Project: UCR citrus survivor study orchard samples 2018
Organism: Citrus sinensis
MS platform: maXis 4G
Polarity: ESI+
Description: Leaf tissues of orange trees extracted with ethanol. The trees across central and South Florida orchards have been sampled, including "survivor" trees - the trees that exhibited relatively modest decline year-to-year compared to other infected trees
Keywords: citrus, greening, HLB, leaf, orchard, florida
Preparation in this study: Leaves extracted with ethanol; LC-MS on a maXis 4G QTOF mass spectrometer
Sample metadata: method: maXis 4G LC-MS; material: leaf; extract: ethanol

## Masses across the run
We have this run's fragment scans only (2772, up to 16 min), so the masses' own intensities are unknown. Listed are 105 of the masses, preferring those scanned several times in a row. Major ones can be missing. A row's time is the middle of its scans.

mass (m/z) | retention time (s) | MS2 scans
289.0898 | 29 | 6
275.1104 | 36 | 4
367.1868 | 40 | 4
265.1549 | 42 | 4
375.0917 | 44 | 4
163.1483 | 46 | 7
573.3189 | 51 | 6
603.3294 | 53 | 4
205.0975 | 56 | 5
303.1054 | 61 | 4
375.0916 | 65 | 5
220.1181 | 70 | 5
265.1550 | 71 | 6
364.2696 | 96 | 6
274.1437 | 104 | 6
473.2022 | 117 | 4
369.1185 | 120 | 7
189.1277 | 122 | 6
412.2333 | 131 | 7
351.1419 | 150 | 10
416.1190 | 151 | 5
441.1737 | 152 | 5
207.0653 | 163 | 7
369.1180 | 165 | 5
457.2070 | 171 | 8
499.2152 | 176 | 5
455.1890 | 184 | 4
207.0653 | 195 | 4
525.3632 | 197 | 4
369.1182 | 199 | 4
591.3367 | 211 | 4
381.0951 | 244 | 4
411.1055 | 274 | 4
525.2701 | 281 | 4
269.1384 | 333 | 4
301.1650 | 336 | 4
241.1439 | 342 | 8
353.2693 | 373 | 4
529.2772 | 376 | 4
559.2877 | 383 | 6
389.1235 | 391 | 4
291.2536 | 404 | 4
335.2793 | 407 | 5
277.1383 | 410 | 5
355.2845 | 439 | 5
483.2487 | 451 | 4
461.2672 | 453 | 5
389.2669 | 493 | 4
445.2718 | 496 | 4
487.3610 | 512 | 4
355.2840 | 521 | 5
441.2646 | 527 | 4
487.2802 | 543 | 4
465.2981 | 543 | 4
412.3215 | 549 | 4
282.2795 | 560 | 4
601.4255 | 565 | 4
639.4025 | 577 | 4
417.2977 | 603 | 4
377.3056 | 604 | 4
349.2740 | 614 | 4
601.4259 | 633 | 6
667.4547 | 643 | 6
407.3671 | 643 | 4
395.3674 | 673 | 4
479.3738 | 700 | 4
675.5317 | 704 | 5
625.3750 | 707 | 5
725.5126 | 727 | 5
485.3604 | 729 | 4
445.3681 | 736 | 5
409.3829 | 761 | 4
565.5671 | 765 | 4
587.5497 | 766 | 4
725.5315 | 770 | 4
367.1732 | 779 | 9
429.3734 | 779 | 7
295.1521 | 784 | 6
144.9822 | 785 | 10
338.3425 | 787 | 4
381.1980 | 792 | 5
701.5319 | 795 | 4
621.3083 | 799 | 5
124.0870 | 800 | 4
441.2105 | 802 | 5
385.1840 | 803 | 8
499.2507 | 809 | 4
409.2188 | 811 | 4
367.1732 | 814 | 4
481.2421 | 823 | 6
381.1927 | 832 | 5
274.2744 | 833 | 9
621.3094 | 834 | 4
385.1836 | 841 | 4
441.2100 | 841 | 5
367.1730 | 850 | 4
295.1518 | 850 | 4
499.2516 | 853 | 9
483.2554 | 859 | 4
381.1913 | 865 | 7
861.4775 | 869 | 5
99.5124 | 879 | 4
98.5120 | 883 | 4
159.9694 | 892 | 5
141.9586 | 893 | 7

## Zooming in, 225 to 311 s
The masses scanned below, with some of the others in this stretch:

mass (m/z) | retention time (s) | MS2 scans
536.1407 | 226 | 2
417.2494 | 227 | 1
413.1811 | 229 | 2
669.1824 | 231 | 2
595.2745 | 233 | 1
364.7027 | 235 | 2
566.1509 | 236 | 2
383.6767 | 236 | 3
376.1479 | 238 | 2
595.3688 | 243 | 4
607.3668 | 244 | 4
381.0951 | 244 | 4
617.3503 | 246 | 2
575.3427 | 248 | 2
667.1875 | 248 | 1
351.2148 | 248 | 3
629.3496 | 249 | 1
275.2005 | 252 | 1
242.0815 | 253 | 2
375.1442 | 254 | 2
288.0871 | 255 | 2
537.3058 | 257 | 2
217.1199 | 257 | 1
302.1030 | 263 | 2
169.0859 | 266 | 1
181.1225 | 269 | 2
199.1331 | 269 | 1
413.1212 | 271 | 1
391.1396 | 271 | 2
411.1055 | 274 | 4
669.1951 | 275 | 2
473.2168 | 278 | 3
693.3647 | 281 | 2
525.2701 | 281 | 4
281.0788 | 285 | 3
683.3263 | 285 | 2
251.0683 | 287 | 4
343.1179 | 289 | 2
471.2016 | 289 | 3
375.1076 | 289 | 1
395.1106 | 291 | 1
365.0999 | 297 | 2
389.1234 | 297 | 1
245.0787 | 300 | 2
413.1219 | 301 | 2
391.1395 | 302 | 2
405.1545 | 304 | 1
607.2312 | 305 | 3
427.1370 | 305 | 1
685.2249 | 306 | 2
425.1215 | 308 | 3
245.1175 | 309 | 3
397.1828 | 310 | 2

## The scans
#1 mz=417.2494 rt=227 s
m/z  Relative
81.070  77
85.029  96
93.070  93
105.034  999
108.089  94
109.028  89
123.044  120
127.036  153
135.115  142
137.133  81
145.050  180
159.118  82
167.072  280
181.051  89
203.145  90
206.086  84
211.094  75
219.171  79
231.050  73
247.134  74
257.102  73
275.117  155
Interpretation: Small ions: 137.133 C10H17+, 123.044 C7H7O2+, 109.028 C6H5O2+, 93.070 C7H9+, 85.029 C4H5O2+, 81.070 C6H9+. No confident formula. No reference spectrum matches.

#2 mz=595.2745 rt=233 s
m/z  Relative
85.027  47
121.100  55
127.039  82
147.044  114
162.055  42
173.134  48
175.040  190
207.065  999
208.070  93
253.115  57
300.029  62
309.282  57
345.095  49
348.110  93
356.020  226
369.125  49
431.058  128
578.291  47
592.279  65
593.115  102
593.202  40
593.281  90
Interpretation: Best ion formula, uncertain: C30H43O12+.
Peaks:
127.039 C6H7O3+
147.044 C9H7O2+
175.040 C10H7O3+
207.065 C11H11O4+

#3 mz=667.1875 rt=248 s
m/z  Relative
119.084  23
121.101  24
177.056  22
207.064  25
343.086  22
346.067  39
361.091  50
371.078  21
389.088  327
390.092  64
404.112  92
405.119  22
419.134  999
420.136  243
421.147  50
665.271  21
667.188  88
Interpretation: C30H35O17+; most likely C30H34O17 as [M+H]+. No structure assigned. Likely class: Flavonoids.
Peaks:
361.091 C18H17O8+
389.088 C19H17O9+
419.134 C21H23O9+
667.188 precursor

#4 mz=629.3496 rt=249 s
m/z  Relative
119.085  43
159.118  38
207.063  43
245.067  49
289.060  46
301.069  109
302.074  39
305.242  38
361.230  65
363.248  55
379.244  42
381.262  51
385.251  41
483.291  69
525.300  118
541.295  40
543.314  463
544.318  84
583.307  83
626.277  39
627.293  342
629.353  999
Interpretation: Neutral losses: C2H6O to 583.307, C6H10O4 to 483.291. No confident formula. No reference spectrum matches.

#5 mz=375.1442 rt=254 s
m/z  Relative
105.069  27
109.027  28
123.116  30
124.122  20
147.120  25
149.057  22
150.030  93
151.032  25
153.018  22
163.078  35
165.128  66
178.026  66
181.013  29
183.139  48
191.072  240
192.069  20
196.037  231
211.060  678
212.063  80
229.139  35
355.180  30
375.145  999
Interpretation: C20H23O7+; most likely C20H22O7 as [M+H]+. No structure assigned.
Peaks:
123.116 C9H15+
165.128 C11H17O+
181.013 C8H5O5+
196.037 C9H8O5+•
211.060 C10H11O5+
375.145 precursor

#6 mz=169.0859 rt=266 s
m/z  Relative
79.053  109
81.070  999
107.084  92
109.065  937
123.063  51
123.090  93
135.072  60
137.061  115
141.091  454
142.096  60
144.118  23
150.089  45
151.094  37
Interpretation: Composition C9H13O3+; not identified further.
Peaks:
81.070 C6H9+ (C3H4O3 lost)
109.065 C7H9O+ (C2H4O2 lost)
141.091 C8H13O2+ (CO lost)

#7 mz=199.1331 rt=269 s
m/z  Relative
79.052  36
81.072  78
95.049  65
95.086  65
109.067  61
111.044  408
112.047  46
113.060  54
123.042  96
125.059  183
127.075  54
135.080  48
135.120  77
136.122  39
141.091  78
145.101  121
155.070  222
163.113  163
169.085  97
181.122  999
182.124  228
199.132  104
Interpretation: Composition C11H19O3+; not identified further.
Peaks:
95.049 C6H7O+
95.086 C7H11+
111.044 C6H7O2+ (C5H12O lost)
113.060 C6H9O2+ (C5H10O lost)
125.059 C7H9O2+ (C4H10O lost)
127.075 C7H11O2+ (C4H8O lost)
135.080 C9H11O+
141.091 C8H13O2+ (C3H6O lost)
145.101 C11H13+ (3 H2O lost)
155.070 C8H11O3+ (C3H8 lost)
181.122 C11H17O2+ (H2O lost)
199.132 precursor

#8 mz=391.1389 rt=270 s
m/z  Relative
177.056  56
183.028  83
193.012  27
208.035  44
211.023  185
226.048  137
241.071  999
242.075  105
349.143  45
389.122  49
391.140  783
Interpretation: C20H23O8+; most likely C20H22O8 as [M+H]+. No structure assigned.
Candidates for C20H22O8 [M+H]+, with the chance of each:
COc1ccc(C=CC(=O)c2c(O)c(OC)c(OC)c(OC)c2OC)cc1O 13%
COc1cc(C2CC(=O)c3c(OC)c(OC)c(OC)c(OC)c3O2)ccc1O (in silico) 4%
COc1ccc(C2CC(=O)c3c(OC)c(OC)c(OC)c(OC)c3O2)cc1O (in silico) 3%
none of these 80%
Peaks:
183.028 C8H7O5+
211.023 C9H7O6+
226.048 C10H10O6+•
241.071 C11H13O6+
391.140 precursor

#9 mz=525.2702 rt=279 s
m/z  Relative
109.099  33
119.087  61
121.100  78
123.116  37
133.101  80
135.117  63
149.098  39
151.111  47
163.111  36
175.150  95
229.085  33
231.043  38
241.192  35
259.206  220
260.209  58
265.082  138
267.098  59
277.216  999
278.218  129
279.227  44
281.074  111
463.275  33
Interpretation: Best ion formula, uncertain: C27H41O10+. This scan alone may not settle the call.
Peaks:
121.100 C9H13+
133.101 C10H13+
135.117 C10H15+
151.111 C10H15O+
259.206 C18H27O+
277.216 C18H29O2+

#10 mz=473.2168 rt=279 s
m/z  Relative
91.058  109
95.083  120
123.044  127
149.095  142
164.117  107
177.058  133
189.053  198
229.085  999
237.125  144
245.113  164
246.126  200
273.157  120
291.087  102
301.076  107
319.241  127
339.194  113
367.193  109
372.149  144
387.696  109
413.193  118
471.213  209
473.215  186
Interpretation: Composition C26H33O8+; not identified further. This scan alone may not settle the call.

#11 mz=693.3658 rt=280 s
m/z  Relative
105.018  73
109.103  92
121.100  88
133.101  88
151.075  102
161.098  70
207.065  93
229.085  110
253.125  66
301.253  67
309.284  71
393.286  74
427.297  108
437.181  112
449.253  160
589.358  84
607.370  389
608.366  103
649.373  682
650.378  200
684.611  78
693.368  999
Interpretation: Small ions: 133.101 C10H13+, 105.018 C3H5O4+. No confident formula. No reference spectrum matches.

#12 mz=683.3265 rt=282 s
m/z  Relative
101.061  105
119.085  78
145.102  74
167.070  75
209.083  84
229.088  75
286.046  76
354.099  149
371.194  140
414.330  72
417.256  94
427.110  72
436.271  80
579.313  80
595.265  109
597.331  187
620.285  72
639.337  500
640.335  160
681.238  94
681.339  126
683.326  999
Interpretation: Best ion formula, uncertain: C32H52NaO14+. This scan alone may not settle the call.

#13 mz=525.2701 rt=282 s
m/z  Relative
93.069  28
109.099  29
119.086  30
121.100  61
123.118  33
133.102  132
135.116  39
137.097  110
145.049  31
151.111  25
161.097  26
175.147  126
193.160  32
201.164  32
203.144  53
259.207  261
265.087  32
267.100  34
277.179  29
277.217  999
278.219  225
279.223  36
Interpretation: Best ion formula, uncertain: C27H41O10+. This scan alone may not settle the call.

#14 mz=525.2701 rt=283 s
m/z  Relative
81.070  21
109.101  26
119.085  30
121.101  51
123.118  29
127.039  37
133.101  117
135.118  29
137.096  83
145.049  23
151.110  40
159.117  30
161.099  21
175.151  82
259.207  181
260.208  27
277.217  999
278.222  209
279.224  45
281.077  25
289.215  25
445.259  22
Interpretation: Best ion formula, uncertain: C27H41O10+. This scan alone may not settle the call.

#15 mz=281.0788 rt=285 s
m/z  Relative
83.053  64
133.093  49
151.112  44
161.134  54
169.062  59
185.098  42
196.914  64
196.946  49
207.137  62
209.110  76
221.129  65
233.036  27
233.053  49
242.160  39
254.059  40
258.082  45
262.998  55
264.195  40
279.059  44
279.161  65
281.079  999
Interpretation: Best ion formula, uncertain: C15H14NaO4+. May be an in-source fragment.

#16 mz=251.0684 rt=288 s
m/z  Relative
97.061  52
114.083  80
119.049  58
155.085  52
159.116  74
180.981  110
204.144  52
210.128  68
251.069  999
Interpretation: Composition C14H12NaO3+; not identified further. This ion alone may not settle the call.

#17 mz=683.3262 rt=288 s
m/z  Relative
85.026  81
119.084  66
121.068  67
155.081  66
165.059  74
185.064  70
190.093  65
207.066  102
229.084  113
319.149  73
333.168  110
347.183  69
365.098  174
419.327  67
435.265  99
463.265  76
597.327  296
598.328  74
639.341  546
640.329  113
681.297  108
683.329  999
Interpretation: Neutral losses: C3H2O3 to 597.327. Small ions: 155.081 C7H11N2O2+. No confident formula. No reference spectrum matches.

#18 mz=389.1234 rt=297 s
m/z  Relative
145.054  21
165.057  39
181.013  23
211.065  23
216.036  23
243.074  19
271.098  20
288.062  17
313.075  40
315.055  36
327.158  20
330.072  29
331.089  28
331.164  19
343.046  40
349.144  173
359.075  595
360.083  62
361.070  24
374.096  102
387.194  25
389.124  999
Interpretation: C20H21O8+; most likely C20H20O8 as [M+H]+. No structure assigned.
Peaks:
359.075 C18H15O8+ (C2H6 lost)
360.083 C18H16O8+•
389.124 precursor

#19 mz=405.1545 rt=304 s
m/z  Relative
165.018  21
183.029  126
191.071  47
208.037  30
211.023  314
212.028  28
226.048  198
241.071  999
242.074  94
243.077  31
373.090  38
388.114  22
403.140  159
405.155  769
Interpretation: C21H25O8+; most likely C21H24O8 as [M+H]+. No structure assigned.
Candidates for C21H24O8 [M+H]+, with the chance of each:
Citromitin, COc1ccc(C2CC(=O)c3c(OC)c(OC)c(OC)c(OC)c3O2)cc1OC 41%
COc1c(C)cc(C2CC(=O)c3c(OC)c(OC)c(OC)c(OC)c3O2)cc1O 5%
COc1ccc(C=CC(=O)c2c(O)c(OC)c(OC)c(OC)c2OC)cc1OC 5%
none of these 49%
Peaks:
183.029 C8H7O5+
191.071 C11H11O3+
211.023 C9H7O6+
226.048 C10H10O6+•
241.071 C11H13O6+
405.155 precursor

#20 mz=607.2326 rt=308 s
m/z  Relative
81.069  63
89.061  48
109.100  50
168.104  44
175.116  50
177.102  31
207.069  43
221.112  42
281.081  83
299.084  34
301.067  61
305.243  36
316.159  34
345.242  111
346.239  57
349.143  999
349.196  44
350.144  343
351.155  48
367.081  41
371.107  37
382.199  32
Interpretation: Formula candidates: C29H39N2O10S+ 0.20. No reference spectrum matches.

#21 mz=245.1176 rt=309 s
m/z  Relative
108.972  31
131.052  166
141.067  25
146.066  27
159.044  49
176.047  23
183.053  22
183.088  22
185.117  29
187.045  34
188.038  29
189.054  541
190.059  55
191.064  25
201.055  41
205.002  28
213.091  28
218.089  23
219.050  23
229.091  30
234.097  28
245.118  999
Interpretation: Tentatively Osthole, COc1ccc2ccc(=O)oc2c1CC=C(C)C (C15H16O3, [M+H]+). Likely class: Coumarins and derivatives.
Candidates, with the chance of each:
Osthole, COc1ccc2ccc(=O)oc2c1CC=C(C)C as [M+H]+ 57%
7-methoxy-8-pent-2-enylchromen-2-one, CCC=CCc1c(OC)ccc2ccc(=O)oc12 as [M+H]+ 8%
7-methoxy-8-(3-methylbut-3-enyl)chromen-2-one, C=C(C)CCc1c(OC)ccc2ccc(=O)oc12 as [M+H]+ 6%
Osthol, COc1ccc2ccc(=O)oc2c1CCC(C)(C)O as [M+H-H2O]+ 5%
none of these 24%
Peaks:
159.044 C10H7O2+ (C5H10O lost)
189.054 C11H9O3+ (C4H8 lost)
201.055 C12H9O3+ (C3H8 lost)
213.091 C14H13O2+ (CH4O lost)
245.118 precursor

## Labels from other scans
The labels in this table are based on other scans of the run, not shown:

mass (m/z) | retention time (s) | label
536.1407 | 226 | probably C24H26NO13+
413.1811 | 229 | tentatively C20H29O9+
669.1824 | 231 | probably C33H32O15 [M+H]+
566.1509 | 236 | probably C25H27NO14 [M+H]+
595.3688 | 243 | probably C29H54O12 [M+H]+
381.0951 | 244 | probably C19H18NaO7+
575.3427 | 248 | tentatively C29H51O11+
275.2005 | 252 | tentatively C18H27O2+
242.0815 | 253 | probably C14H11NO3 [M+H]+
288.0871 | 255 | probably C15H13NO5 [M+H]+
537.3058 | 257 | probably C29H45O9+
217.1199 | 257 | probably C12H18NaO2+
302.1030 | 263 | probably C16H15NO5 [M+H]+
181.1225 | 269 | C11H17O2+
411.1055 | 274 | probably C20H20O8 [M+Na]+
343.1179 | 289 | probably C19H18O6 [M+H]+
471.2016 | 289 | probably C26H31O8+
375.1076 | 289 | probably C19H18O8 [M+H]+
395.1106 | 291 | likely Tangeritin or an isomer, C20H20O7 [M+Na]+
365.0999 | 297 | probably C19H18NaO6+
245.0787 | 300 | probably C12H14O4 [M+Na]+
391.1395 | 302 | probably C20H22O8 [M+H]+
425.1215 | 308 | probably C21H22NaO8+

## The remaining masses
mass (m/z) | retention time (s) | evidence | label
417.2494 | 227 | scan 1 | unlabelled
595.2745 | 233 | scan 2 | tentatively C30H43O12+
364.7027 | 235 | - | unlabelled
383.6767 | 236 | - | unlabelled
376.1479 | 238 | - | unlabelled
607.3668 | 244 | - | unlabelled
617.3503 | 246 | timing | probably [M+Na]+ of the molecule that gives 595.3688 (C29H54O12)
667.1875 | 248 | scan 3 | probably C30H34O17 [M+H]+
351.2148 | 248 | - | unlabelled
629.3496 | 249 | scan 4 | unlabelled
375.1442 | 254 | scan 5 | probably C20H22O7 [M+H]+
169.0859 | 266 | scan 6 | C9H13O3+
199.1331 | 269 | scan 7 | C11H19O3+
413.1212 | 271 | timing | probably [M+Na]+ of the molecule that gives 391.1396 (C20H22O8)
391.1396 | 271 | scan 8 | probably C20H22O8 [M+H]+
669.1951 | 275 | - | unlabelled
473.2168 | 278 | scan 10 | probably C26H33O8+
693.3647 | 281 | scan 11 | unlabelled
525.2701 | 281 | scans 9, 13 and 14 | tentatively C27H41O10+
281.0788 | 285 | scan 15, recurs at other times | tentatively C15H14NaO4+ (perhaps background, or a peak's tail)
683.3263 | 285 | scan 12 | tentatively C32H52NaO14+
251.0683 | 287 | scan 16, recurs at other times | probably C14H12NaO3+ (perhaps background, or a peak's tail)
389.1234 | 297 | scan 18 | probably C20H20O8 [M+H]+
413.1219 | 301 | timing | probably [M+Na]+ of the molecule that gives 391.1395 (C20H22O8)
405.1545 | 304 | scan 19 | probably C21H24O8 [M+H]+
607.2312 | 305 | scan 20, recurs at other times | unlabelled (perhaps background, or a peak's tail)
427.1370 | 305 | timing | probably [M+Na]+ of the molecule that gives 405.1545 (C21H24O8)
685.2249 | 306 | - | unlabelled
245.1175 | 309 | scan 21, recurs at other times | tentatively Osthole, C15H16O3 [M+H]+ (perhaps background, or a peak's tail)
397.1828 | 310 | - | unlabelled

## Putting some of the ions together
- At 243 s, 2 masses probably come from one molecule, C29H54O12: 595.3688 [M+H]+ and 617.3503 [M+Na]+.
- At 271 s, 2 masses probably come from one molecule, C20H22O8: 391.1396 [M+H]+ and 413.1212 [M+Na]+.
- At 302 s, 2 masses probably come from one molecule, C20H22O8: 391.1395 [M+H]+ and 413.1219 [M+Na]+.
- At 304 s, 2 masses probably come from one molecule, C21H24O8: 405.1545 [M+H]+ and 427.1370 [M+Na]+.